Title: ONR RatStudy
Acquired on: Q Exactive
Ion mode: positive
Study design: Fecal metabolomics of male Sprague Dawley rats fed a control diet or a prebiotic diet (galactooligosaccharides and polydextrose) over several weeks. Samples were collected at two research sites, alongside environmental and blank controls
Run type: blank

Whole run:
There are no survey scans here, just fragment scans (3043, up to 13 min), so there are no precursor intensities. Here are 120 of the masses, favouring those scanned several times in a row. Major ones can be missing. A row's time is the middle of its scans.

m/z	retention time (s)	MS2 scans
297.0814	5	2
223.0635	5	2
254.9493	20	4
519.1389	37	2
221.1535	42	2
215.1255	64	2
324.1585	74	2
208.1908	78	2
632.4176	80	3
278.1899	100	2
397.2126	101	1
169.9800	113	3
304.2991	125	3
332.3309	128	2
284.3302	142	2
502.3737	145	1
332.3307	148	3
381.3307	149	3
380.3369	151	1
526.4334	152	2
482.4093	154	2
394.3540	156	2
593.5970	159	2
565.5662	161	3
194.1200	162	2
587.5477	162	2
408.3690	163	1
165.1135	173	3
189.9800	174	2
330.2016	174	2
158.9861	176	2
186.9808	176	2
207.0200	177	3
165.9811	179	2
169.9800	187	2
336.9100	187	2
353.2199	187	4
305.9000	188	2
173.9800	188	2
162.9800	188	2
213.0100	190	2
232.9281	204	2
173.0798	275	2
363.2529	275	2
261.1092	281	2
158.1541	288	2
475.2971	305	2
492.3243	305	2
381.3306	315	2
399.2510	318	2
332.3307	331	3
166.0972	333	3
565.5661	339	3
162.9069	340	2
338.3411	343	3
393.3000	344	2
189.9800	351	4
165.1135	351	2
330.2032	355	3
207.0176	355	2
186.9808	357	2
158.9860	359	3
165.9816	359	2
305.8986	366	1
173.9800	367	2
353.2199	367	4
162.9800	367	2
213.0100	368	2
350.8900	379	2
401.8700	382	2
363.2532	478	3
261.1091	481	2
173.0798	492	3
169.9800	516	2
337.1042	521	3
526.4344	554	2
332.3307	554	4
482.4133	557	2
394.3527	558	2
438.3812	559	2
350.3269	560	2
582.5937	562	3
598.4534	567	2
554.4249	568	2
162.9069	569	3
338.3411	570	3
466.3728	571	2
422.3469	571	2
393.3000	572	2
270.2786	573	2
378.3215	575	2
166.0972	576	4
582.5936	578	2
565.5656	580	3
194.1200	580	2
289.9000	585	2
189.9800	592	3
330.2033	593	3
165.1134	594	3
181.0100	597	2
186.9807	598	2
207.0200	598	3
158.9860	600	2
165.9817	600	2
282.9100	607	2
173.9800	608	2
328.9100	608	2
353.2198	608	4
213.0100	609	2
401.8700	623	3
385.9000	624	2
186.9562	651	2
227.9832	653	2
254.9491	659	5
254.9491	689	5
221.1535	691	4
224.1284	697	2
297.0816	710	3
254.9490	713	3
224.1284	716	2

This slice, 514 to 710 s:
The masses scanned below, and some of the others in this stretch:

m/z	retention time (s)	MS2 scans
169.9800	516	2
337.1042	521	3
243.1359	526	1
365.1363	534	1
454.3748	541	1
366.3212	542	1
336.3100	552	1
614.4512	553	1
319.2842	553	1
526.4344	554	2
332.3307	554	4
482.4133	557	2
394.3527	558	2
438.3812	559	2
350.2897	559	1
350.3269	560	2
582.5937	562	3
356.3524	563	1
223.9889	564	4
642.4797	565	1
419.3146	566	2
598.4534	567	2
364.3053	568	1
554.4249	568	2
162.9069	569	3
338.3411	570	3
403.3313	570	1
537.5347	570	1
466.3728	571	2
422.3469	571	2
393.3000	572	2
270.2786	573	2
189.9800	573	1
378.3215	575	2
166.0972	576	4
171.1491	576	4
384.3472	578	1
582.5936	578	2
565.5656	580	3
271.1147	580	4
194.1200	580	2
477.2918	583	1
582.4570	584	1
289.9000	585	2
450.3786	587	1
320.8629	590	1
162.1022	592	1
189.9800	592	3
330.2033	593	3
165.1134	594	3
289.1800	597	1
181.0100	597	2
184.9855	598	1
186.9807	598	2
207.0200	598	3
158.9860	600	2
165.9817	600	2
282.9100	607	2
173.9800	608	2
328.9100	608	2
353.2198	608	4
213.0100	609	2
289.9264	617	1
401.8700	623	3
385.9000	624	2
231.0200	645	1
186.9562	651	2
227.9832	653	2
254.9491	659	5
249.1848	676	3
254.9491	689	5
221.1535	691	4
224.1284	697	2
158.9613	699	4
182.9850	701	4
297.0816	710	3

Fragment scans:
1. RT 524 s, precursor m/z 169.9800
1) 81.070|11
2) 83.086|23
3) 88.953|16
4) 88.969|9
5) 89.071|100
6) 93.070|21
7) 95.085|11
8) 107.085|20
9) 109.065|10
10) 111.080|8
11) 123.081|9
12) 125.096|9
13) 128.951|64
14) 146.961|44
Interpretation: Unassigned.

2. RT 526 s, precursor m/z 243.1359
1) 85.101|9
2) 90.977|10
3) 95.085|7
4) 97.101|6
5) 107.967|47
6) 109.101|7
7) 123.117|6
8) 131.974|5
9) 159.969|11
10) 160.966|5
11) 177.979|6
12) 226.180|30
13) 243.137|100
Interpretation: By mass alone: 123.117 C9H15+, 109.101 C8H13+, 97.101 C7H13+, 95.085 C7H11+, 85.101 C6H13+.

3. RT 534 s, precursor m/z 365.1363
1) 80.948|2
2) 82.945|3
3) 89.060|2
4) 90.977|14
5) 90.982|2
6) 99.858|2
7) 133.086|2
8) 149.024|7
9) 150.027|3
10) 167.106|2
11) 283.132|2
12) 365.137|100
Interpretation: By mass alone: 133.086 C6H13O3+, 89.060 C4H9O2+.

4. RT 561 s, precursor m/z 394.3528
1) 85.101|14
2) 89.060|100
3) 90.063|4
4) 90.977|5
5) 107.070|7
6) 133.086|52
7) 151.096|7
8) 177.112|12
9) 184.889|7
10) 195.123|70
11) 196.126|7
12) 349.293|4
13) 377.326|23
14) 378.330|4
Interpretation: Tentatively 2-[2-[2-(2-tridecoxyethoxy)ethoxy]ethoxy]ethanol, CCCCCCCCCCCCCOCCOCCOCCOCCO or a related isomer (C21H44O5, [M+NH4]+). (p = 0.58). Class: Organooxygen compounds. A better scan would help confirm this.
Peaks:
  85.101 C6H13+
  107.070 C4H11O3+
  151.096 C6H15O4+
  195.123 C8H19O5+
  377.326 C21H45O5+ loss of NH3

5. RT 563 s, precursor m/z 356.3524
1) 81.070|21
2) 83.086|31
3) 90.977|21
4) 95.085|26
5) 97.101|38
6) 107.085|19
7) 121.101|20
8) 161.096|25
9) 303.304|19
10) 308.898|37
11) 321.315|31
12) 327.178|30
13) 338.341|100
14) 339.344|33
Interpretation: Ion formula C22H46NO2+; adduct and structure open. (p = 0.96).
Peaks:
  81.070 C6H9+
  83.086 C6H11+
  95.085 C7H11+
  97.101 C7H13+
  107.085 C8H11+
  121.101 C9H13+
  303.304 C22H39+ loss of 2 H2O + NH3
  321.315 C22H41O+ loss of H2O + NH3
  338.341 C22H44NO+ loss of H2O

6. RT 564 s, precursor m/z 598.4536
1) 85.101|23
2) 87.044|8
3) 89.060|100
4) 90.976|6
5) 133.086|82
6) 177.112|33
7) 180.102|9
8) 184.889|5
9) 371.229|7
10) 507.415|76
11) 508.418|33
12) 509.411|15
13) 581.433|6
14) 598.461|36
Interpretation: Ion formula C30H64NO10+; adduct and structure open. (p = 0.94).
Peaks:
  85.101 C6H13+
  87.044 C4H7O2+
  89.060 C4H9O2+
  133.086 C6H13O3+
  177.112 C8H17O4+
  180.102 C10H14NO2+
  371.229 C16H35O9+
  509.411 C30H55NO5+•

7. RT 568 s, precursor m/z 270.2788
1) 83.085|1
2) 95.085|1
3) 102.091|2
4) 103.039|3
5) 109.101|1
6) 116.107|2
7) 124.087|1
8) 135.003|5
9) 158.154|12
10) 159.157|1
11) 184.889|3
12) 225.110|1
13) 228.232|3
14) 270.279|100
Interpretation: Ion C17H36NO+, likely [M+H]+ of C17H35NO; structure open. (p = 0.93).
Possible structures for C17H35NO [M+H]+ (probability):
  N-octylnonanamide, CCCCCCCCNC(=O)CCCCCCCC 34%
  N-dodecylpentanamide, CCCCCCCCCCCCNC(=O)CCCC 7%
  7-methyl-N-octyloctanamide, CCCCCCCCNC(=O)CCCCCC(C)C 3%
  something else 56%
Peaks:
  83.085 C6H11+
  95.085 C7H11+
  102.091 C5H12NO+
  109.101 C8H13+
  116.107 C6H14NO+
  158.154 C9H20NO+
  228.232 C14H30NO+ loss of C3H6
  270.279 C17H36NO+ (precursor)

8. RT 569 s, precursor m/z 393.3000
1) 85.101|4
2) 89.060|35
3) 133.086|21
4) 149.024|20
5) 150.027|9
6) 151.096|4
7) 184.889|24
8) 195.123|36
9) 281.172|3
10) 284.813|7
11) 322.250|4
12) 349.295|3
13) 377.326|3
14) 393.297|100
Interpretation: Tentative composition C22H42NaO4+. This ion alone may not settle the call.

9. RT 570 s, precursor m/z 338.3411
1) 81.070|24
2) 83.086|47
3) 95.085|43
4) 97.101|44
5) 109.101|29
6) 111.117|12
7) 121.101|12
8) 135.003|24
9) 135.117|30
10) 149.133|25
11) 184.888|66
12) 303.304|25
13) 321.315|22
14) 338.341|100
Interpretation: Ion formula C22H44NO+; adduct and structure open. (p = 1.00).
Peaks:
  81.070 C6H9+
  83.086 C6H11+
  95.085 C7H11+
  97.101 C7H13+
  109.101 C8H13+
  111.117 C8H15+
  121.101 C9H13+
  135.117 C10H15+
  149.133 C11H17+
  303.304 C22H39+ loss of H2O + NH3
  321.315 C22H41O+ loss of NH3
  338.341 C22H44NO+ (precursor)

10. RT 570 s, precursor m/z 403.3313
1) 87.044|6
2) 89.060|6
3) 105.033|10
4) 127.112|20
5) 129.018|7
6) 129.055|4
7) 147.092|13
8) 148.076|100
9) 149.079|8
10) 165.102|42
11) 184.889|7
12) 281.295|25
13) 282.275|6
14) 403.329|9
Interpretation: Ion C25H43N2O2+, likely [M+H]+ of C25H42N2O2; structure open. (p = 0.77).
Peaks:
  87.044 C4H7O2+
  105.033 C7H5O+
  127.112 C8H15O+
  147.092 C9H11N2+
  148.076 C9H10NO+
  165.102 C9H13N2O+
  281.295 C18H37N2+
  403.329 C25H43N2O2+ (precursor)

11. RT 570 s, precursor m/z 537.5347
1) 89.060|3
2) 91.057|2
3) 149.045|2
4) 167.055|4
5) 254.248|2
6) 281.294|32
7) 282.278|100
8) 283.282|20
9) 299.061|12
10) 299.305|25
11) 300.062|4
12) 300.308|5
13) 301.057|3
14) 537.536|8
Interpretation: Tentatively N-[2-(hexadecanoylamino)ethyl]hexadecanamide, CCCCCCCCCCCCCCCC(=O)NCCNC(=O)CCCCCCCCCCCCCCC or a related isomer (C34H68N2O2, [M+H]+). (p = 0.61). Class: Fatty Acyls.
Peaks:
  281.294 C18H37N2+
  282.278 C18H36NO+
  299.305 C18H39N2O+
  537.536 C34H69N2O2+ (precursor)

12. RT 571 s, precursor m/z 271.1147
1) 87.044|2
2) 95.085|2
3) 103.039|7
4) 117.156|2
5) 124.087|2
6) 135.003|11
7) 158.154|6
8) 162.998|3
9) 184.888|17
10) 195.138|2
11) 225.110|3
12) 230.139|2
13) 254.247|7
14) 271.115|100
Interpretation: Losses from the precursor: CH2O2 to 225.110. By mass alone: 103.039 C4H7O3+, 95.085 C7H11+, 87.044 C4H7O2+.

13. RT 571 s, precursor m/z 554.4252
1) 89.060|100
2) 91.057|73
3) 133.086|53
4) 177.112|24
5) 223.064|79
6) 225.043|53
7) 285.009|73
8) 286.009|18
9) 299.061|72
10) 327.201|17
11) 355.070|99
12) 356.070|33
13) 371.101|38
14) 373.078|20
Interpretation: Likely siloxane background ion. (p = 0.95)

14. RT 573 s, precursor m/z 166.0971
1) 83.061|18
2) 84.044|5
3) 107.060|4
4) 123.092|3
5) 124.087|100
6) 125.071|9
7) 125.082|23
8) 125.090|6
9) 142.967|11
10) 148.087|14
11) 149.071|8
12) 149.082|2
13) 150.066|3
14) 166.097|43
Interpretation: Ion C8H12N3O+, likely [M+H]+ of C8H11N3O; structure open. (p = 0.88).
Possible structures for C8H11N3O [M+H]+ (probability):
  N-(2,5-dimethylpyrimidin-4-yl)acetamide, CC(=O)Nc1nc(C)ncc1C (in silico) 9%
  CC(=O)Nc1cnc(C)nc1C (in silico) 4%
  CC(=O)Nc1nc(C)cnc1C (in silico) 4%
  something else 83%
Peaks:
  83.061 C4H7N2+ loss of C4H5NO
  84.044 C4H6NO+ loss of C4H6N2
  124.087 C6H10N3+ loss of C2H2O
  125.071 C6H9N2O+ loss of C2H3N
  148.087 C8H10N3+ loss of H2O
  149.071 C8H9N2O+ loss of NH3
  166.097 C8H12N3O+ (precursor)

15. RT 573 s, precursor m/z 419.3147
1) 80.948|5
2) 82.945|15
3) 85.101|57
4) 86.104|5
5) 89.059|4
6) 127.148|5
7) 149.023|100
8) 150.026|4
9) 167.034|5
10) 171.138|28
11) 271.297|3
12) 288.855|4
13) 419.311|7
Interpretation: Tentatively Diisononyl phthalate, CC(C)CCCCCCOC(=O)c1ccccc1C(=O)OCCCCCCC(C)C or a related isomer (C26H42O4, [M+H]+). (p = 0.61). Class: Benzene and substituted derivatives.
Peaks:
  85.101 C6H13+
  127.148 C9H19+
  149.023 C8H5O3+
  167.034 C8H7O4+
  171.138 C10H19O2+
  419.311 C26H43O4+ (precursor)

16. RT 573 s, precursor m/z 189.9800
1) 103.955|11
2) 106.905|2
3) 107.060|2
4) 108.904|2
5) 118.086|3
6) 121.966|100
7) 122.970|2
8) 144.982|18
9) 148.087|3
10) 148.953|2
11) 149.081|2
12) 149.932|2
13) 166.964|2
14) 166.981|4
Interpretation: Likely inorganic or metal-containing ion. (p = 0.80)

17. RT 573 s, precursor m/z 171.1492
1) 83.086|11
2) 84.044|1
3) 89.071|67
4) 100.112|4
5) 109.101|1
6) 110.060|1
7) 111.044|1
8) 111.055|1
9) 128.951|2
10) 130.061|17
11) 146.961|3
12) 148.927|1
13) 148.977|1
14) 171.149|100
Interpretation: Ion C9H19N2O+, likely [M+H]+ of C9H18N2O; structure open. (p = 0.89).
Possible structures for C9H18N2O [M+H]+ (probability):
  2-amino-N-cyclohexylpropanamide, CC(N)C(=O)NC1CCCCC1 5%
  2-(methylamino)-N-(1-methylcyclopentyl)acetamide, CNCC(=O)NC1(C)CCCC1 4%
  1-Cyclohexyl-3-ethylurea, CCNC(=O)NC1CCCCC1 4%
  something else 87%
Peaks:
  83.086 C6H11+ loss of C3H8N2O
  89.071 C3H9N2O+ loss of C6H10
  100.112 C6H14N+ loss of C3H5NO
  171.149 C9H19N2O+ (precursor)

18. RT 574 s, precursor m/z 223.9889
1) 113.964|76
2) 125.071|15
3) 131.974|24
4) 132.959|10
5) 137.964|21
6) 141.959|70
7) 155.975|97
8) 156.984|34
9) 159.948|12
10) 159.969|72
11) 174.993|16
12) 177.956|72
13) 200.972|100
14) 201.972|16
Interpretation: Likely inorganic or metal-containing ion. (p = 0.80)

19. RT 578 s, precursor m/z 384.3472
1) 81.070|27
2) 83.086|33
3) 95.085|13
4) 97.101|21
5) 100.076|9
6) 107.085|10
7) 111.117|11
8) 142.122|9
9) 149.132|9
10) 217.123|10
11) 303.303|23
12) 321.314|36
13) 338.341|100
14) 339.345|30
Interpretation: Ion C23H46NO3+, likely [M+H]+ of C23H45NO3; structure open. (p = 0.96).
Peaks:
  81.070 C6H9+
  83.086 C6H11+
  95.085 C7H11+
  97.101 C7H13+
  100.076 C5H10NO+
  107.085 C8H11+
  111.117 C8H15+
  142.122 C8H16NO+
  149.132 C11H17+
  303.303 C22H39+
  321.314 C22H41O+ loss of CH5NO2
  338.341 C22H44NO+ loss of CH2O2

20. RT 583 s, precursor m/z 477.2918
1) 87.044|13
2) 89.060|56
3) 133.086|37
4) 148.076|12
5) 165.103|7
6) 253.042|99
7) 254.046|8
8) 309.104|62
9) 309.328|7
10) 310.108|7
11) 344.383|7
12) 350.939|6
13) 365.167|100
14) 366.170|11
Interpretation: Tentative composition C20H45O12+. This ion alone may not settle the call.

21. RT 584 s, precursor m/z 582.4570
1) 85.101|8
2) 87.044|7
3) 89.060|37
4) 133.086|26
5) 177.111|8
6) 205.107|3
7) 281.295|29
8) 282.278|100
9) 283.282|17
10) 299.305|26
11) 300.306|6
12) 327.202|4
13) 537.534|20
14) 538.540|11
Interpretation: Tentative composition C30H64NO9+. (p = 0.83).
Peaks:
  85.101 C6H13+
  87.044 C4H7O2+
  89.060 C4H9O2+
  133.086 C6H13O3+
  177.111 C8H17O4+
  282.278 C18H36NO+

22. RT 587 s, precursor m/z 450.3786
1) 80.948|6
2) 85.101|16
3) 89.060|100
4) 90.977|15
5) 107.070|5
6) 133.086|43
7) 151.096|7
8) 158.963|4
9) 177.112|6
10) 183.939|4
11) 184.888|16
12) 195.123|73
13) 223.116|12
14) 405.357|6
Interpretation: Tentative composition C24H52NO6+. (p = 0.70).
Peaks:
  85.101 C6H13+
  107.070 C4H11O3+
  151.096 C6H15O4+
  195.123 C8H19O5+
  223.116 C9H19O6+
  405.357 C23H49O5+ loss of CH3NO

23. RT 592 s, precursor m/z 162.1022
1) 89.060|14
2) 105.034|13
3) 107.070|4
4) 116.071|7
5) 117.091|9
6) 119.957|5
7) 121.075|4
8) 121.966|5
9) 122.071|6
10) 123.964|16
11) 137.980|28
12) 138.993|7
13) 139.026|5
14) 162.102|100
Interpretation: Tentative composition C9H12N3+. The call may need more than this one scan.

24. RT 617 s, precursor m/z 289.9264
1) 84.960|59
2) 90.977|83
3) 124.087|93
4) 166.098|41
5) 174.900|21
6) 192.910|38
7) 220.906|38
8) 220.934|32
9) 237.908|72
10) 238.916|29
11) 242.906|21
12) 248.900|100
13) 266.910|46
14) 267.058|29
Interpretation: Likely inorganic or metal-containing ion. (p = 0.80)

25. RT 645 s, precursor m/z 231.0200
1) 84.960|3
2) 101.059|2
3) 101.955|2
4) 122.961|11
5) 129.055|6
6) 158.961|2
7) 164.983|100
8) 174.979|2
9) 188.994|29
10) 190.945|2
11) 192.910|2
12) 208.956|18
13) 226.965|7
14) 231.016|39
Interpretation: Likely inorganic or metal-containing ion. (p = 0.80)

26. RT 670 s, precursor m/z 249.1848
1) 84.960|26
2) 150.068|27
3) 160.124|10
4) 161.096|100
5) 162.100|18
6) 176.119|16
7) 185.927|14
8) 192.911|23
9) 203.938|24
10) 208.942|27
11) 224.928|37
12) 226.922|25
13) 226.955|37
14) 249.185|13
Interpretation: Ion C16H25O2+, likely [M+H]+ of C16H24O2; structure open. Much of the strong signal is not assigned to this ion.

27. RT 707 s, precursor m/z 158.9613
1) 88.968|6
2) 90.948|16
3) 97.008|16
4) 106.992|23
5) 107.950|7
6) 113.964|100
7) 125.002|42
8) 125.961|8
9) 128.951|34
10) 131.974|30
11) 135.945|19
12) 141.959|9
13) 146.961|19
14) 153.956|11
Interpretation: Likely salt cluster ion. (p = 0.80)

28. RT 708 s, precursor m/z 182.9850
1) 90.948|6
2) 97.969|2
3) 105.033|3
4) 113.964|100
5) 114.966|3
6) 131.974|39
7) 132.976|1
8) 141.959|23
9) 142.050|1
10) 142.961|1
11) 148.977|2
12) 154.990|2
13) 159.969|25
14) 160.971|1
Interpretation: Likely inorganic or metal-containing ion. (p = 0.80)

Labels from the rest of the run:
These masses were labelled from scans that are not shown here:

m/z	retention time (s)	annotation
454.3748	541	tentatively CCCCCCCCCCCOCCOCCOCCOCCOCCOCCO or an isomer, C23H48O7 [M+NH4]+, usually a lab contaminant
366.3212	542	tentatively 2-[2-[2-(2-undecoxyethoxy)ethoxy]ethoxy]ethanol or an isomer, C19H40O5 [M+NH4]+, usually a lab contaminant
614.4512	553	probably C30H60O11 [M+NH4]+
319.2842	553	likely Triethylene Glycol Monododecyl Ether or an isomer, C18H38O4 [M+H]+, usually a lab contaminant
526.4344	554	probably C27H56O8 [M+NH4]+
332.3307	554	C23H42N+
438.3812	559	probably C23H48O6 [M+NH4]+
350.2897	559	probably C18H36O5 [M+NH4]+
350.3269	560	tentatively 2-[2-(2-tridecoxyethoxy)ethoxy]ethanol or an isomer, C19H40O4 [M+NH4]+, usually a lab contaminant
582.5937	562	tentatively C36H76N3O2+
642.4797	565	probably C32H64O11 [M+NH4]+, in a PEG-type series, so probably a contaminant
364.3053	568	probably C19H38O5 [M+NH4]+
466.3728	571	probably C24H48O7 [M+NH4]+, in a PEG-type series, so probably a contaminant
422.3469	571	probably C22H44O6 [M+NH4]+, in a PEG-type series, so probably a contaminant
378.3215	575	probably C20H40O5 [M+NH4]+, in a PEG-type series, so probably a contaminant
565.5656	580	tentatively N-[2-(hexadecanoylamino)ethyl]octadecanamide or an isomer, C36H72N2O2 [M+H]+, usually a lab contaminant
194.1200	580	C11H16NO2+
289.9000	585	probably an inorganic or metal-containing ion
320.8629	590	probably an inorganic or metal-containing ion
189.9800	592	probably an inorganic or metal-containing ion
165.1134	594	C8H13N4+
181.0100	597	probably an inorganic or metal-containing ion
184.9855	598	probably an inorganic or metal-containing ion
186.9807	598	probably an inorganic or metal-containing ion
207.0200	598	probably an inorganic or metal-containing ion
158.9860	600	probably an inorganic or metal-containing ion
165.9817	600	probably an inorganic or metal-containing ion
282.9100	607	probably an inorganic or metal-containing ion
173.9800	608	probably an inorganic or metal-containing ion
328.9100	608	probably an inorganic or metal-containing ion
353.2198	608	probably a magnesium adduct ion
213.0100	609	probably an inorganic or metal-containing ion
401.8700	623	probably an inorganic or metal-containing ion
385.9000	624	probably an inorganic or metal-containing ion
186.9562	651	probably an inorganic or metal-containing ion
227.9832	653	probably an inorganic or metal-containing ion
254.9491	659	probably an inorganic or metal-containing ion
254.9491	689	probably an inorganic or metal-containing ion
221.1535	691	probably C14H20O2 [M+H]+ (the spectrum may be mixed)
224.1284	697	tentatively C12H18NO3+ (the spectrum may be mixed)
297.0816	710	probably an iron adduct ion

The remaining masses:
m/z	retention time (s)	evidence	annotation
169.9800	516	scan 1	unknown
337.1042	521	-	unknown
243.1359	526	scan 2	unknown
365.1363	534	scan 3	unknown
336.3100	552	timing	probably [M+NH4]+ of the molecule that gives 319.2842 (likely Triethylene Glycol Monododecyl Ether or an isomer), usually a lab contaminant
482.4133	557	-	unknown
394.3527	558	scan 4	tentatively 2-[2-[2-(2-tridecoxyethoxy)ethoxy]ethoxy]ethanol or an isomer, C21H44O5 [M+NH4]+, usually a lab contaminant
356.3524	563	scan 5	C22H46NO2+
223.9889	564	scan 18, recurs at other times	probably an inorganic or metal-containing ion (perhaps background, or a peak's tail)
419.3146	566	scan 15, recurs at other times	tentatively Diisononyl phthalate or an isomer, C26H42O4 [M+H]+, usually a lab contaminant (perhaps background, or a peak's tail)
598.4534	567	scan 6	C30H64NO10+, in a PEG-type series, so probably a contaminant
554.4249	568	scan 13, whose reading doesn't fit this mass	likely a PEG-type polymer or detergent, in a series with steps of C2H4O
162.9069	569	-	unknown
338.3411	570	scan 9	C22H44NO+
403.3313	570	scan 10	probably C25H42N2O2 [M+H]+
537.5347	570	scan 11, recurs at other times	tentatively N-[2-(hexadecanoylamino)ethyl]hexadecanamide or an isomer, C34H68N2O2 [M+H]+, usually a lab contaminant (perhaps background, or a peak's tail)
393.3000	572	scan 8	tentatively C22H42NaO4+
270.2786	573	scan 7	probably C17H35NO [M+H]+
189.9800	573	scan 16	probably an inorganic or metal-containing ion
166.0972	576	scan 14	probably C8H11N3O [M+H]+
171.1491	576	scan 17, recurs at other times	probably C9H18N2O [M+H]+ (perhaps background, or a peak's tail)
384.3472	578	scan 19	probably C23H45NO3 [M+H]+
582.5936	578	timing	probably [M+NH4]+ of the molecule that gives 565.5656 (tentatively N-[2-(hexadecanoylamino)ethyl]octadecanamide or an isomer), usually a lab contaminant
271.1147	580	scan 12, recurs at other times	unknown (perhaps background, or a peak's tail)
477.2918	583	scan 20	tentatively C20H45O12+
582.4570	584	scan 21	tentatively C30H64NO9+
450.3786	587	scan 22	tentatively C24H52NO6+
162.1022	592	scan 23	tentatively C9H12N3+
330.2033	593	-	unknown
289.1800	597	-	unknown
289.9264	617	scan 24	probably an inorganic or metal-containing ion
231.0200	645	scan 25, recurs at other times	probably an inorganic or metal-containing ion (perhaps background, or a peak's tail)
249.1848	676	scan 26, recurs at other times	probably C16H24O2 [M+H]+ (the spectrum may be mixed) (perhaps background, or a peak's tail)
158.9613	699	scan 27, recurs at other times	probably a salt cluster ion (perhaps background, or a peak's tail)
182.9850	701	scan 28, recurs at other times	probably an inorganic or metal-containing ion (perhaps background, or a peak's tail)

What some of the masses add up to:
- At 553 s, 2 masses probably come from one molecule, likely Triethylene Glycol Monododecyl Ether or an isomer (C18H38O4), usually a lab contaminant: 319.2842 [M+H]+ and 336.3100 [M+NH4]+.
- At 580 s, 2 masses probably come from one molecule, tentatively N-[2-(hexadecanoylamino)ethyl]octadecanamide or an isomer (C36H72N2O2), usually a lab contaminant: 565.5656 [M+H]+ and 582.5936 [M+NH4]+.